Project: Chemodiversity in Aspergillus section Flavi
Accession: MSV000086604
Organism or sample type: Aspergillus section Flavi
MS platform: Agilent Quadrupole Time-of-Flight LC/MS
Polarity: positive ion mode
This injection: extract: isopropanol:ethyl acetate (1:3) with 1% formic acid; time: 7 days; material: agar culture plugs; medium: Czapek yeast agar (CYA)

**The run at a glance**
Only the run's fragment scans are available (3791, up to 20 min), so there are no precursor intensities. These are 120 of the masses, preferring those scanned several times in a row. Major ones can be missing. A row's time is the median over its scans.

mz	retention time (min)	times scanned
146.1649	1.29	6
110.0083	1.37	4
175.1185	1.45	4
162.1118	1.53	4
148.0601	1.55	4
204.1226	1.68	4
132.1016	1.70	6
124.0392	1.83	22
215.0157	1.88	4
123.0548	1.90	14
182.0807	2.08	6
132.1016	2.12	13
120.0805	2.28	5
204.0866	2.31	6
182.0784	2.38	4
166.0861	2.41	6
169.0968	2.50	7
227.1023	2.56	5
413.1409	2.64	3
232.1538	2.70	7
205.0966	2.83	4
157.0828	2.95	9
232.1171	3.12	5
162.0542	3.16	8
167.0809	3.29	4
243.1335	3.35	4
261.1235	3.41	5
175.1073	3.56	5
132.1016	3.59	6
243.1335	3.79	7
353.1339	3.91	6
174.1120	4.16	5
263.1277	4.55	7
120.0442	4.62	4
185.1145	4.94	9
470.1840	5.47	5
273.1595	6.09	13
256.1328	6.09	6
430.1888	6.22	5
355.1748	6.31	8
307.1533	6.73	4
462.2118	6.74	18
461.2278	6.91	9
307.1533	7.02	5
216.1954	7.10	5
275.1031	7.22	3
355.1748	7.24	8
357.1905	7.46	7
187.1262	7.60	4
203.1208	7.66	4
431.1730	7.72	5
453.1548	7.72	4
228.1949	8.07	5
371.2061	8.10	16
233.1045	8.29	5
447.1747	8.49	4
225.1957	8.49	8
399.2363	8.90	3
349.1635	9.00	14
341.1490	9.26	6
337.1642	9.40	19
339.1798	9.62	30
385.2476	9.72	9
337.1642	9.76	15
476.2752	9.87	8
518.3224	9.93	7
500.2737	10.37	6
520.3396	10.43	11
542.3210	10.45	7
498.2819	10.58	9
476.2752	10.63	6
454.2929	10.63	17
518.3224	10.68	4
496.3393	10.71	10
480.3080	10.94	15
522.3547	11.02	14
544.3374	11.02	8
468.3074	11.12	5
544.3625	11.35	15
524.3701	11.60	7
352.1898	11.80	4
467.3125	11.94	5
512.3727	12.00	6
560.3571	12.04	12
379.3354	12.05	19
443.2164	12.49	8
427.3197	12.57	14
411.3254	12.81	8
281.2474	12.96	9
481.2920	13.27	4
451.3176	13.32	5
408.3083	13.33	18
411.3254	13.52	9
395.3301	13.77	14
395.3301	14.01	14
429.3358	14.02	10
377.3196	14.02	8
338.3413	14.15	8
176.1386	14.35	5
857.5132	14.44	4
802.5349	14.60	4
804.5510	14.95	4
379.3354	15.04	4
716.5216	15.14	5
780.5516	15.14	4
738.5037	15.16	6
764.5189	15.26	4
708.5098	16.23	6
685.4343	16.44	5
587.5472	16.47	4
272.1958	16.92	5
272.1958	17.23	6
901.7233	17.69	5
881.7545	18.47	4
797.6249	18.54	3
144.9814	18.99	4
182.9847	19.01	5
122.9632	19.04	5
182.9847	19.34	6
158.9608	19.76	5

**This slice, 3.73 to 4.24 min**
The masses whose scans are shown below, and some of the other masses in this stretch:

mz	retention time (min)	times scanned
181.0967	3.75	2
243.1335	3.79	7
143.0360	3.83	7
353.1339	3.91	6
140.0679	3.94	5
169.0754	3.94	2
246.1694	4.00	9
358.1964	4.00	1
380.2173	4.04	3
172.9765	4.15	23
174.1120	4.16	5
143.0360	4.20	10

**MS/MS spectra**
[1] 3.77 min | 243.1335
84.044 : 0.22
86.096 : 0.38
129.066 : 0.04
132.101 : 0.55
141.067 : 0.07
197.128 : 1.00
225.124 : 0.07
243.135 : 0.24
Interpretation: Ion C11H19N2O4+, likely [M+H]+ of C11H18N2O4; structure open. Estimated probability 0.82. Likely class: Carboxylic acids and derivatives.
Annotated peaks:
84.044 C4H6NO+ loss of C7H13NO3
86.096 C5H12N+ loss of C6H7NO4
129.066 C5H9N2O2+ loss of C6H10O2
132.101 C6H14NO2+ loss of C5H5NO2
197.128 C10H17N2O2+ loss of CH2O2
243.135 precursor
Chance of each structure for C11H18N2O4 [M+H]+:
3-(5-butan-2-yl-3,6-dioxopiperazin-2-yl)propanoic acid, CCC(C)C1NC(=O)C(CCC(=O)O)NC1=O: 7%
PyroglutamylIsoleucine, CCC(C)C(NC(=O)C1CCC(=O)N1)C(=O)O: 6%
Pyroglutamylleucine, CC(C)CC(NC(=O)C1CCC(=O)N1)C(=O)O: 5%
something else: 82%

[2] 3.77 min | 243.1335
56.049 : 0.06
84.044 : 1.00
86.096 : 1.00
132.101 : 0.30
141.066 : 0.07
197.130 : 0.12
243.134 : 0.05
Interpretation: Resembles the [M+H]+ spectrum of Pyroglutamylvaline (CC(C)C(NC(=O)C1CCC(=O)N1)C(=O)O, m/z 229.1183); the precursor differs by +CH2. 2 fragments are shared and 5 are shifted. Formula C11H18N2O4, [M+H]+. Probably one more CH2 (methylated form or homolog); the site is not known. The link is tentative.
Annotated peaks:
56.049 C3H6N+ loss of C8H13NO4
84.044 C4H6NO+ loss of C7H13NO3
86.096 C5H12N+ loss of C6H7NO4
132.101 C6H14NO2+ loss of C5H5NO2
243.134 precursor

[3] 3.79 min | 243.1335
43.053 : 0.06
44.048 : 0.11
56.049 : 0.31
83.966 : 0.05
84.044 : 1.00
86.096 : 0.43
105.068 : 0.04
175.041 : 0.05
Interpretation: Ion C11H19N2O4+, likely [M+H]+ of C11H18N2O4; structure open. Estimated probability 0.71. Likely class: Carboxylic acids and derivatives.
Annotated peaks:
44.048 C2H6N+ loss of C9H13NO4
56.049 C3H6N+ loss of C8H13NO4
84.044 C4H6NO+ loss of C7H13NO3
86.096 C5H12N+ loss of C6H7NO4
Chance of each structure:
Pyroglutamylleucine, CC(C)CC(NC(=O)C1CCC(=O)N1)C(=O)O as [M+H]+: 16%
CC(C)CC1NC(=O)C(CCC(=O)O)NC1=O as [M+H]+: 4%
Glu-Leu, CC(C)CC(NC(=O)C(N)CCC(=O)O)C(=O)O as [M+H-H2O]+: 3%
something else: 77%

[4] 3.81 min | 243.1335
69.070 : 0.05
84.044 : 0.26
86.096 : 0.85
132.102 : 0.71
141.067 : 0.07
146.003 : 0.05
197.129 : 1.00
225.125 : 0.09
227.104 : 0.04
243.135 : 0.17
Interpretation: Ion C11H19N2O4+, likely [M+H]+ of C11H18N2O4; structure open. Estimated probability 0.82. Likely class: Carboxylic acids and derivatives.
Annotated peaks:
69.070 C5H9+ loss of C6H10N2O4
84.044 C4H6NO+ loss of C7H13NO3
86.096 C5H12N+ loss of C6H7NO4
132.102 C6H14NO2+ loss of C5H5NO2
197.129 C10H17N2O2+ loss of CH2O2
243.135 precursor
Chance of each structure for C11H18N2O4 [M+H]+:
3-(5-butan-2-yl-3,6-dioxopiperazin-2-yl)propanoic acid, CCC(C)C1NC(=O)C(CCC(=O)O)NC1=O: 7%
PyroglutamylIsoleucine, CCC(C)C(NC(=O)C1CCC(=O)N1)C(=O)O: 6%
Pyroglutamylleucine, CC(C)CC(NC(=O)C1CCC(=O)N1)C(=O)O: 5%
something else: 82%

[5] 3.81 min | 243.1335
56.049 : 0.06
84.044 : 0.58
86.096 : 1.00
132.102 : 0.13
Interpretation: Ion formula C11H19N2O4+; adduct and structure open. Estimated probability 1.00. Likely class: Carboxylic acids and derivatives.
Annotated peaks:
56.049 C3H6N+ loss of C8H13NO4
84.044 C4H6NO+ loss of C7H13NO3
86.096 C5H12N+ loss of C6H7NO4
132.102 C6H14NO2+ loss of C5H5NO2

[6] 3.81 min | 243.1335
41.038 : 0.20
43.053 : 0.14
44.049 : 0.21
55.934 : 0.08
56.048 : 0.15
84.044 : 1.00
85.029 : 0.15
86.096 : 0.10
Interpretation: Ion C11H19N2O4+, likely [M+H]+ of C11H18N2O4; structure open. Estimated probability 0.71. Likely class: Carboxylic acids and derivatives.
Annotated peaks:
41.038 C3H5+
43.053 C3H7+
44.049 C2H6N+ loss of C9H13NO4
84.044 C4H6NO+ loss of C7H13NO3
86.096 C5H12N+ loss of C6H7NO4
Chance of each structure:
Pyroglutamylleucine, CC(C)CC(NC(=O)C1CCC(=O)N1)C(=O)O as [M+H]+: 16%
CC(C)CC1NC(=O)C(CCC(=O)O)NC1=O as [M+H]+: 4%
Glu-Leu, CC(C)CC(NC(=O)C(N)CCC(=O)O)C(=O)O as [M+H-H2O]+: 3%
something else: 77%

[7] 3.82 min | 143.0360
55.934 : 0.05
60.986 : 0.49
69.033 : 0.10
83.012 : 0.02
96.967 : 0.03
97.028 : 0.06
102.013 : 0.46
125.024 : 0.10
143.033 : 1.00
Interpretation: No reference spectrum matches. Formula: undetermined. Fragments with one fitting formula: 125.024 C6H5O3+.

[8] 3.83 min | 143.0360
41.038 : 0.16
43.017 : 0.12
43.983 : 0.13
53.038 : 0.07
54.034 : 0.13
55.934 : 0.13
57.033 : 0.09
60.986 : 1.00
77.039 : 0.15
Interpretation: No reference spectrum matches. Formula: undetermined. Fragments with one fitting formula: 77.039 C6H5+, 54.034 C3H4N+.

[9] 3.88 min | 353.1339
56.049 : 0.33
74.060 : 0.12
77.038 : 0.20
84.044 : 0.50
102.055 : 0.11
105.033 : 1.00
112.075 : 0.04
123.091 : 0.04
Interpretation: Ion C16H21N2O7+, likely [M+H]+ of C16H20N2O7; structure open. Estimated probability 0.99. Likely class: Carboxylic acids and derivatives.
Annotated peaks:
56.049 C3H6N+
74.060 C3H8NO+
77.038 C6H5+
84.044 C4H6NO+
102.055 C4H8NO2+
105.033 C7H5O+
112.075 C6H10NO+
123.091 C7H11N2+
Chance of each structure for C16H20N2O7 [M+H]+:
CC(OC(=O)c1ccccc1)C(NC(=O)CCC(N)C(=O)O)C(=O)O (in silico): 7%
CC(O)C(NC(=O)CCC(NC(=O)c1ccccc1)C(=O)O)C(=O)O (in silico): 3%
something else: 90%

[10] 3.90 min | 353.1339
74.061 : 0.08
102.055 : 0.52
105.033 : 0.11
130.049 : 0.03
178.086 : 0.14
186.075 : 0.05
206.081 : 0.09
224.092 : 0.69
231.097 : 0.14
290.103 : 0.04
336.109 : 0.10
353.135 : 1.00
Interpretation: Best ion formula, uncertain: C16H21N2O7+. Estimated probability 0.78. Likely class: Carboxylic acids and derivatives.
Annotated peaks:
74.061 C3H8NO+
102.055 C4H8NO2+
105.033 C7H5O+
130.049 C5H8NO3+
178.086 C10H12NO2+ loss of C6H9NO5
186.075 C8H12NO4+ loss of C8H9NO3
206.081 C11H12NO3+ loss of C5H9NO4
224.092 C11H14NO4+ loss of C5H7NO3
231.097 C9H15N2O5+ loss of C7H6O2
290.103 C15H16NO5+ loss of CH5NO2
353.135 precursor

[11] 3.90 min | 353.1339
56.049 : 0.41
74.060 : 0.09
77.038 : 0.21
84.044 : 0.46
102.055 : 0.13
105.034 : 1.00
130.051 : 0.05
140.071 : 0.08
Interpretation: Ion C16H21N2O7+, likely [M+H]+ of C16H20N2O7; structure open. Estimated probability 0.99. Likely class: Carboxylic acids and derivatives.
Annotated peaks:
56.049 C3H6N+
74.060 C3H8NO+
77.038 C6H5+
84.044 C4H6NO+
102.055 C4H8NO2+
105.034 C7H5O+
140.071 C7H10NO2+
Chance of each structure for C16H20N2O7 [M+H]+:
CC(OC(=O)c1ccccc1)C(NC(=O)CCC(N)C(=O)O)C(=O)O (in silico): 7%
CC(O)C(NC(=O)CCC(NC(=O)c1ccccc1)C(=O)O)C(=O)O (in silico): 3%
something else: 90%

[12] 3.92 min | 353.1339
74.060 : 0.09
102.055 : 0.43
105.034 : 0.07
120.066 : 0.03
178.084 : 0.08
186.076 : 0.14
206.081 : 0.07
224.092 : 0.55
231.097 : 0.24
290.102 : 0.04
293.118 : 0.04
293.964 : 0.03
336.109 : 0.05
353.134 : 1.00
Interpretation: Best ion formula, uncertain: C16H21N2O7+. Estimated probability 0.78. Likely class: Carboxylic acids and derivatives.
Annotated peaks:
74.060 C3H8NO+
102.055 C4H8NO2+
105.034 C7H5O+
120.066 C4H10NO3+
186.076 C8H12NO4+ loss of C8H9NO3
206.081 C11H12NO3+ loss of C5H9NO4
231.097 C9H15N2O5+ loss of C7H6O2
290.102 C15H16NO5+ loss of CH5NO2
353.134 precursor

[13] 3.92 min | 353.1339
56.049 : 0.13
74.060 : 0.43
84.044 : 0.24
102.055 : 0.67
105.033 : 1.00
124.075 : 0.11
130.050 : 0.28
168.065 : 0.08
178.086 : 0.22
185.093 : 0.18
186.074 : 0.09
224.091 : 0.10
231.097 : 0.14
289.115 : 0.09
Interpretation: Ion C16H21N2O7+, likely [M+H]+ of C16H20N2O7; structure open. Estimated probability 0.80. Likely class: Carboxylic acids and derivatives.
Annotated peaks:
56.049 C3H6N+
74.060 C3H8NO+
84.044 C4H6NO+
102.055 C4H8NO2+
105.033 C7H5O+
124.075 C7H10NO+
130.050 C5H8NO3+
168.065 C8H10NO3+ loss of C8H11NO4
178.086 C10H12NO2+ loss of C6H9NO5
224.091 C11H14NO4+ loss of C5H7NO3
231.097 C9H15N2O5+ loss of C7H6O2
Chance of each structure for C16H20N2O7 [M+H]+:
O=C(O)CCC(NC(=O)CC(O)CNC(=O)c1ccccc1)C(=O)O (in silico): 11%
CC(O)C(NC(=O)C(CCC(=O)O)NC(=O)c1ccccc1)C(=O)O (in silico): 6%
something else: 83%

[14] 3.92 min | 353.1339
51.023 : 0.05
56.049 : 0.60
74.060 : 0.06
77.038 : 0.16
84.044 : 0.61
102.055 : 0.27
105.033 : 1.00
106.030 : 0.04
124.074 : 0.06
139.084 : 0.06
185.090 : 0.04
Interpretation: Ion C16H21N2O7+, likely [M+H]+ of C16H20N2O7; structure open. Estimated probability 0.98. Likely class: Carboxylic acids and derivatives.
Annotated peaks:
51.023 C4H3+
56.049 C3H6N+
74.060 C3H8NO+
77.038 C6H5+
84.044 C4H6NO+
102.055 C4H8NO2+
105.033 C7H5O+
124.074 C7H10NO+
Chance of each structure for C16H20N2O7 [M+H]+:
CC(OC(=O)c1ccccc1)C(NC(=O)CCC(N)C(=O)O)C(=O)O (in silico): 7%
CC(O)C(NC(=O)CCC(NC(=O)c1ccccc1)C(=O)O)C(=O)O (in silico): 3%
something else: 90%

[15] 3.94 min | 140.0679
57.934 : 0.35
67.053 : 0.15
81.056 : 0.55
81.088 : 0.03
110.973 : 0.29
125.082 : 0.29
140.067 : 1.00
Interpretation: Best ion formula, uncertain: C5H11NNaO2+. This scan alone may not settle the call.

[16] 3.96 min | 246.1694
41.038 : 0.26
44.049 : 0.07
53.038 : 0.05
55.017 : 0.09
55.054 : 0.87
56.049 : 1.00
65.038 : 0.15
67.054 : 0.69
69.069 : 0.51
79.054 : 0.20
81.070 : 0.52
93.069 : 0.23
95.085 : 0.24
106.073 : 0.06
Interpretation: Ion formula C12H24NO4+; adduct and structure open. Estimated probability 1.00. Likely class: Carboxylic acids and derivatives.
Annotated peaks:
41.038 C3H5+
44.049 C2H6N+
53.038 C4H5+ loss of C8H19NO4
55.054 C4H7+ loss of C8H17NO4
56.049 C3H6N+ loss of C9H18O4
65.038 C5H5+
67.054 C5H7+ loss of C7H17NO4
69.069 C5H9+ loss of C7H15NO4
79.054 C6H7+
81.070 C6H9+ loss of C6H15NO4
93.069 C7H9+
95.085 C7H11+ loss of C5H13NO4

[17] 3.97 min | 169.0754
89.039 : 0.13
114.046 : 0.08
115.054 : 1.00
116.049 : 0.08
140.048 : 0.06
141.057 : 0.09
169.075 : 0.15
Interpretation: Tentatively Norharman, c1ccc2c(c1)[nH]c1cnccc12 (C11H8N2, [M+H]+). Estimated probability 0.58. Likely class: Indoles and derivatives.
Annotated peaks:
89.039 C7H5+ loss of C4H4N2
115.054 C9H7+ loss of C2H2N2
116.049 C8H6N+ loss of C3H3N
169.075 precursor
Chance of each structure for C11H8N2 [M+H]+:
Norharman, c1ccc2c(c1)[nH]c1cnccc12: 58%
5-Carboline, c1ccc2c(c1)[nH]c1ccncc12: 5%
something else: 37%

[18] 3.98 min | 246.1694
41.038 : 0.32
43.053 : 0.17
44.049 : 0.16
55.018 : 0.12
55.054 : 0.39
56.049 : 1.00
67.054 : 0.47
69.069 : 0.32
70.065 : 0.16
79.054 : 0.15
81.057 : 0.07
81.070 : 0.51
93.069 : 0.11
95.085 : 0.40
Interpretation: Ion formula C12H24NO4+; adduct and structure open. Estimated probability 1.00.
Annotated peaks:
41.038 C3H5+
43.053 C3H7+
44.049 C2H6N+
55.018 C3H3O+ loss of C9H21NO3
55.054 C4H7+ loss of C8H17NO4
56.049 C3H6N+ loss of C9H18O4
67.054 C5H7+ loss of C7H17NO4
69.069 C5H9+ loss of C7H15NO4
70.065 C4H8N+ loss of C8H16O4
79.054 C6H7+
81.070 C6H9+ loss of C6H15NO4
93.069 C7H9+
95.085 C7H11+ loss of C5H13NO4

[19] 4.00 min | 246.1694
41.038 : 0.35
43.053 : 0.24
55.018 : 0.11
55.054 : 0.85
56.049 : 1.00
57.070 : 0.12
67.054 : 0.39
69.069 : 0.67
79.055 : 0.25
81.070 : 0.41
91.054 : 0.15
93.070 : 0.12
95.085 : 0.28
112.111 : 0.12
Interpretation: Ion formula C12H24NO4+; adduct and structure open. Estimated probability 1.00.
Annotated peaks:
41.038 C3H5+
43.053 C3H7+
55.018 C3H3O+ loss of C9H21NO3
55.054 C4H7+ loss of C8H17NO4
56.049 C3H6N+ loss of C9H18O4
57.070 C4H9+ loss of C8H15NO4
67.054 C5H7+ loss of C7H17NO4
69.069 C5H9+ loss of C7H15NO4
79.055 C6H7+
81.070 C6H9+ loss of C6H15NO4
91.054 C7H7+
93.070 C7H9+
95.085 C7H11+ loss of C5H13NO4
112.111 C7H14N+ loss of C5H10O4

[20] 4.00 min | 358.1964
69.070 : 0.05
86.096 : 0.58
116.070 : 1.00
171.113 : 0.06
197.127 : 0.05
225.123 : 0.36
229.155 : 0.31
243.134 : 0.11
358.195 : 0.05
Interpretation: Ion C16H28N3O6+, likely [M+H]+ of C16H27N3O6; structure open. Estimated probability 0.94. Likely class: Carboxylic acids and derivatives.
Annotated peaks:
69.070 C5H9+
86.096 C5H12N+
116.070 C5H10NO2+
197.127 C10H17N2O2+ loss of C6H11NO4
225.123 C11H17N2O3+ loss of C5H11NO3
243.134 C11H19N2O4+ loss of C5H9NO2
358.195 precursor
Chance of each structure for C16H27N3O6 [M+H]+:
CCC(C)C(NC(=O)C(CO)NC(C)=O)C(=O)N1CCCC1C(=O)O (in silico): 12%
something else: 88%

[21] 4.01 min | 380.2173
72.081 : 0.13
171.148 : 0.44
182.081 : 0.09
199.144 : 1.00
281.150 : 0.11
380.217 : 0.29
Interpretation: [M+H]+ of C19H29N3O5; a weak lead is Val-Val-Tyr, CC(C)C(N)C(=O)NC(C(=O)NC(Cc1ccc(O)cc1)C(=O)O)C(C)C or something close to it. Estimated probability 0.65. Likely class: Polypeptides.
Annotated peaks:
72.081 C4H10N+
171.148 C9H19N2O+
182.081 C9H12NO3+ loss of C10H18N2O2
199.144 C10H19N2O2+ loss of C9H11NO3
281.150 C14H21N2O4+ loss of C5H9NO
380.217 precursor

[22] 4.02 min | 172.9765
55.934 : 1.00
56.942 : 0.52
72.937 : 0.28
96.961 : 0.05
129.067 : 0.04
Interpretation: Likely inorganic or metal-containing ion. Estimated probability 0.80.

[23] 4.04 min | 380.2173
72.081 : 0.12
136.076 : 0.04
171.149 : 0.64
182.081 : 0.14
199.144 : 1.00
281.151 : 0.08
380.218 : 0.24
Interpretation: [M+H]+ of C19H29N3O5; a weak lead is Val-Val-Tyr, CC(C)C(N)C(=O)NC(C(=O)NC(Cc1ccc(O)cc1)C(=O)O)C(C)C or something close to it. Estimated probability 0.67. Likely class: Polypeptides.
Annotated peaks:
72.081 C4H10N+
136.076 C8H10NO+
171.149 C9H19N2O+
182.081 C9H12NO3+ loss of C10H18N2O2
199.144 C10H19N2O2+ loss of C9H11NO3
380.218 precursor

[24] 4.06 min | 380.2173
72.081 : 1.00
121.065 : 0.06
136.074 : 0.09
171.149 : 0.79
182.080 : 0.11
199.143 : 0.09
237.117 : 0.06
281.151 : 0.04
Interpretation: [M+H]+ of C19H29N3O5; a weak lead is Val-Val-Tyr, CC(C)C(N)C(=O)NC(C(=O)NC(Cc1ccc(O)cc1)C(=O)O)C(C)C or something close to it. Estimated probability 0.70. Likely class: Polypeptides.
Annotated peaks:
72.081 C4H10N+
121.065 C8H9O+
136.074 C8H10NO+
171.149 C9H19N2O+
182.080 C9H12NO3+ loss of C10H18N2O2
199.143 C10H19N2O2+ loss of C9H11NO3

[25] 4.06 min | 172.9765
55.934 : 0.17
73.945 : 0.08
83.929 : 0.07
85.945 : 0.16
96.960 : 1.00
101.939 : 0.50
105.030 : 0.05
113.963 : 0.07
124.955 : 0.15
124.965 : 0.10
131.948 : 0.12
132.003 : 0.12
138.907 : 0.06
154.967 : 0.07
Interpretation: Likely inorganic or metal-containing ion. Estimated probability 0.80.

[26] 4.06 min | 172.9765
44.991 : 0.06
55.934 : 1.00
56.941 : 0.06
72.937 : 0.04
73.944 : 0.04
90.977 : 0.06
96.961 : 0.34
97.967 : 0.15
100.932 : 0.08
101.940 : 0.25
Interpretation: Likely inorganic or metal-containing ion. Estimated probability 0.80.

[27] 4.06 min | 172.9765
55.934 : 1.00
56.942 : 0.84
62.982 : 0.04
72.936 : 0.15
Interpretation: Likely inorganic or metal-containing ion. Estimated probability 0.80.

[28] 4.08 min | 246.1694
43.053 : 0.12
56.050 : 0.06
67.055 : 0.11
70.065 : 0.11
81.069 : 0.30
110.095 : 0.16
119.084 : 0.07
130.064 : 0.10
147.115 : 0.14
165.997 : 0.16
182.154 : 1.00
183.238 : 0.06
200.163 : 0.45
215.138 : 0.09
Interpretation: Ion formula C12H24NO4+; adduct and structure open. Estimated probability 0.98.
Annotated peaks:
43.053 C3H7+
56.050 C3H6N+ loss of C9H18O4
67.055 C5H7+ loss of C7H17NO4
70.065 C4H8N+ loss of C8H16O4
81.069 C6H9+ loss of C6H15NO4
130.064 C9H8N+
182.154 C11H20NO+ loss of CH2O2 + H2O

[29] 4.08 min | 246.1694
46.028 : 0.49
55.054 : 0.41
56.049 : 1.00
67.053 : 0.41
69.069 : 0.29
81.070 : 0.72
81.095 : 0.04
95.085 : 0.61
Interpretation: Ion formula C12H24NO4+; adduct and structure open. Estimated probability 1.00. Likely class: Carboxylic acids and derivatives.
Annotated peaks:
46.028 CH4NO+
55.054 C4H7+ loss of C8H17NO4
56.049 C3H6N+ loss of C9H18O4
67.053 C5H7+ loss of C7H17NO4
69.069 C5H9+ loss of C7H15NO4
81.070 C6H9+ loss of C6H15NO4
95.085 C7H11+ loss of C5H13NO4

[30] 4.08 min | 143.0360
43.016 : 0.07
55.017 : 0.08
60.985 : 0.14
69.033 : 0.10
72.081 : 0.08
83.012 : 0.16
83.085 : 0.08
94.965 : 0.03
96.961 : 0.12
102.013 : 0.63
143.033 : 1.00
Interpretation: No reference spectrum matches. Formula: undetermined.

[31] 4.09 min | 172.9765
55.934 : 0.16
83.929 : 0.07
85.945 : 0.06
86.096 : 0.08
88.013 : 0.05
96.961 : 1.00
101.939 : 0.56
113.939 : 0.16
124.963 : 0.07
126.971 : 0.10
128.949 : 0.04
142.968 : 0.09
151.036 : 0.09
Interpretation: Likely inorganic or metal-containing ion. Estimated probability 0.80.

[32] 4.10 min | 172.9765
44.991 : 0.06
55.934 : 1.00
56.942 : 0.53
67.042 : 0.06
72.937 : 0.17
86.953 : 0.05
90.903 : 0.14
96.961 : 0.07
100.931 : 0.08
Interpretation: Likely inorganic or metal-containing ion. Estimated probability 0.80.

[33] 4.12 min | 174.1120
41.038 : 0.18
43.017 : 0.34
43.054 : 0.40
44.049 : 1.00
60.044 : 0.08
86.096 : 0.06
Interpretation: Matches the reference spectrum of N-acetyl-l-leucine. Formula C8H15NO3, ion [M+H]+, structure CC(=O)NC(CC(C)C)C(=O)O. A positional isomer or stereoisomer could give the same spectrum.
Annotated peaks:
41.038 C3H5+ loss of C5H11NO3
43.017 C2H3O+ loss of C6H13NO2
43.054 C3H7+ loss of C5H9NO3
44.049 C2H6N+ loss of C6H10O3
86.096 C5H12N+ loss of C3H4O3

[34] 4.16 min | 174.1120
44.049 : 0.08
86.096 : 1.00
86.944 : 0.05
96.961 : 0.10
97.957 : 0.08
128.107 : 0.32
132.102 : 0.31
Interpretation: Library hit: N-acetyl-l-leucine; C8H15NO3; [M+H]+; CC(=O)NC(CC(C)C)C(=O)O. The isomer N-Acetyl-D-allo-isoleucine (CCC(C)C(N=C(C)O)C(=O)O) fits about as well.
Annotated peaks:
44.049 C2H6N+ loss of C6H10O3
86.096 C5H12N+ loss of C3H4O3
128.107 C7H14NO+ loss of CH2O2
132.102 C6H14NO2+ loss of C2H2O

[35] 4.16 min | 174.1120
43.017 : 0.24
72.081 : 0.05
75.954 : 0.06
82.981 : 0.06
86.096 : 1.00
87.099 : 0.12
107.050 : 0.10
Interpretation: Ion C8H16NO3+, likely [M+H]+ of C8H15NO3; structure open. Estimated probability 0.97. Likely class: Carboxylic acids and derivatives.
Annotated peaks:
43.017 C2H3O+ loss of C6H13NO2
72.081 C4H10N+ loss of C4H6O3
86.096 C5H12N+ loss of C3H4O3
107.050 C7H7O+
Chance of each structure for C8H15NO3 [M+H]+:
N-acetyl-l-leucine, CC(=O)NC(CC(C)C)C(=O)O: 31%
N-Acetyl-allo-isoleucine, CCC(C)C(NC(C)=O)C(=O)O: 5%
N-acetyl-d-norleucine, CCCCC(NC(C)=O)C(=O)O: 3%
something else: 61%

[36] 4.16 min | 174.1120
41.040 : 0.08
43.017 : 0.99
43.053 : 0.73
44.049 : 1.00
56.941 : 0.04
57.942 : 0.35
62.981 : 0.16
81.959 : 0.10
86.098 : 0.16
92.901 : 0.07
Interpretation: [M+H]+ of N-acetyl-l-leucine (C8H15NO3); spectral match. C(C)(C)CC(NC(C)=O)C(=O)O Stereochemistry is not determined. Compound class: Organic acids and derivatives > Carboxylic acids and derivatives.
Annotated peaks:
43.017 C2H3O+ loss of C6H13NO2
43.053 C3H7+ loss of C5H9NO3
44.049 C2H6N+ loss of C6H10O3

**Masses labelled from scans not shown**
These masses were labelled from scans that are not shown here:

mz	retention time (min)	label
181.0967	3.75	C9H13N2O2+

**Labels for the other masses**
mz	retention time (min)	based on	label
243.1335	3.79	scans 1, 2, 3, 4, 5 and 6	probably C11H18N2O4 [M+H]+
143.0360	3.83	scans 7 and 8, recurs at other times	unlabelled (perhaps background, or a peak's tail)
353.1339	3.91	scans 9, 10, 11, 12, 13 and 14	probably C16H20N2O7 [M+H]+
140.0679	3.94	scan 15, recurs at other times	tentatively C5H11NNaO2+ (perhaps background, or a peak's tail)
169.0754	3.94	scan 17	tentatively Norharman, C11H8N2 [M+H]+
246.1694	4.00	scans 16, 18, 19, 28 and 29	C12H24NO4+
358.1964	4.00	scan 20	probably C16H27N3O6 [M+H]+
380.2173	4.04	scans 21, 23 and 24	tentatively Val-Val-Tyr or an isomer, C19H29N3O5 [M+H]+
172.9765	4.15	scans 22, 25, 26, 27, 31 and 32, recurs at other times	probably an inorganic or metal-containing ion (perhaps background, or a peak's tail)
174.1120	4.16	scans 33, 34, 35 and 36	putatively N-acetyl-l-leucine or an isomer, C8H15NO3 [M+H]+
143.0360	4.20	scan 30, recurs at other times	unlabelled (perhaps background, or a peak's tail)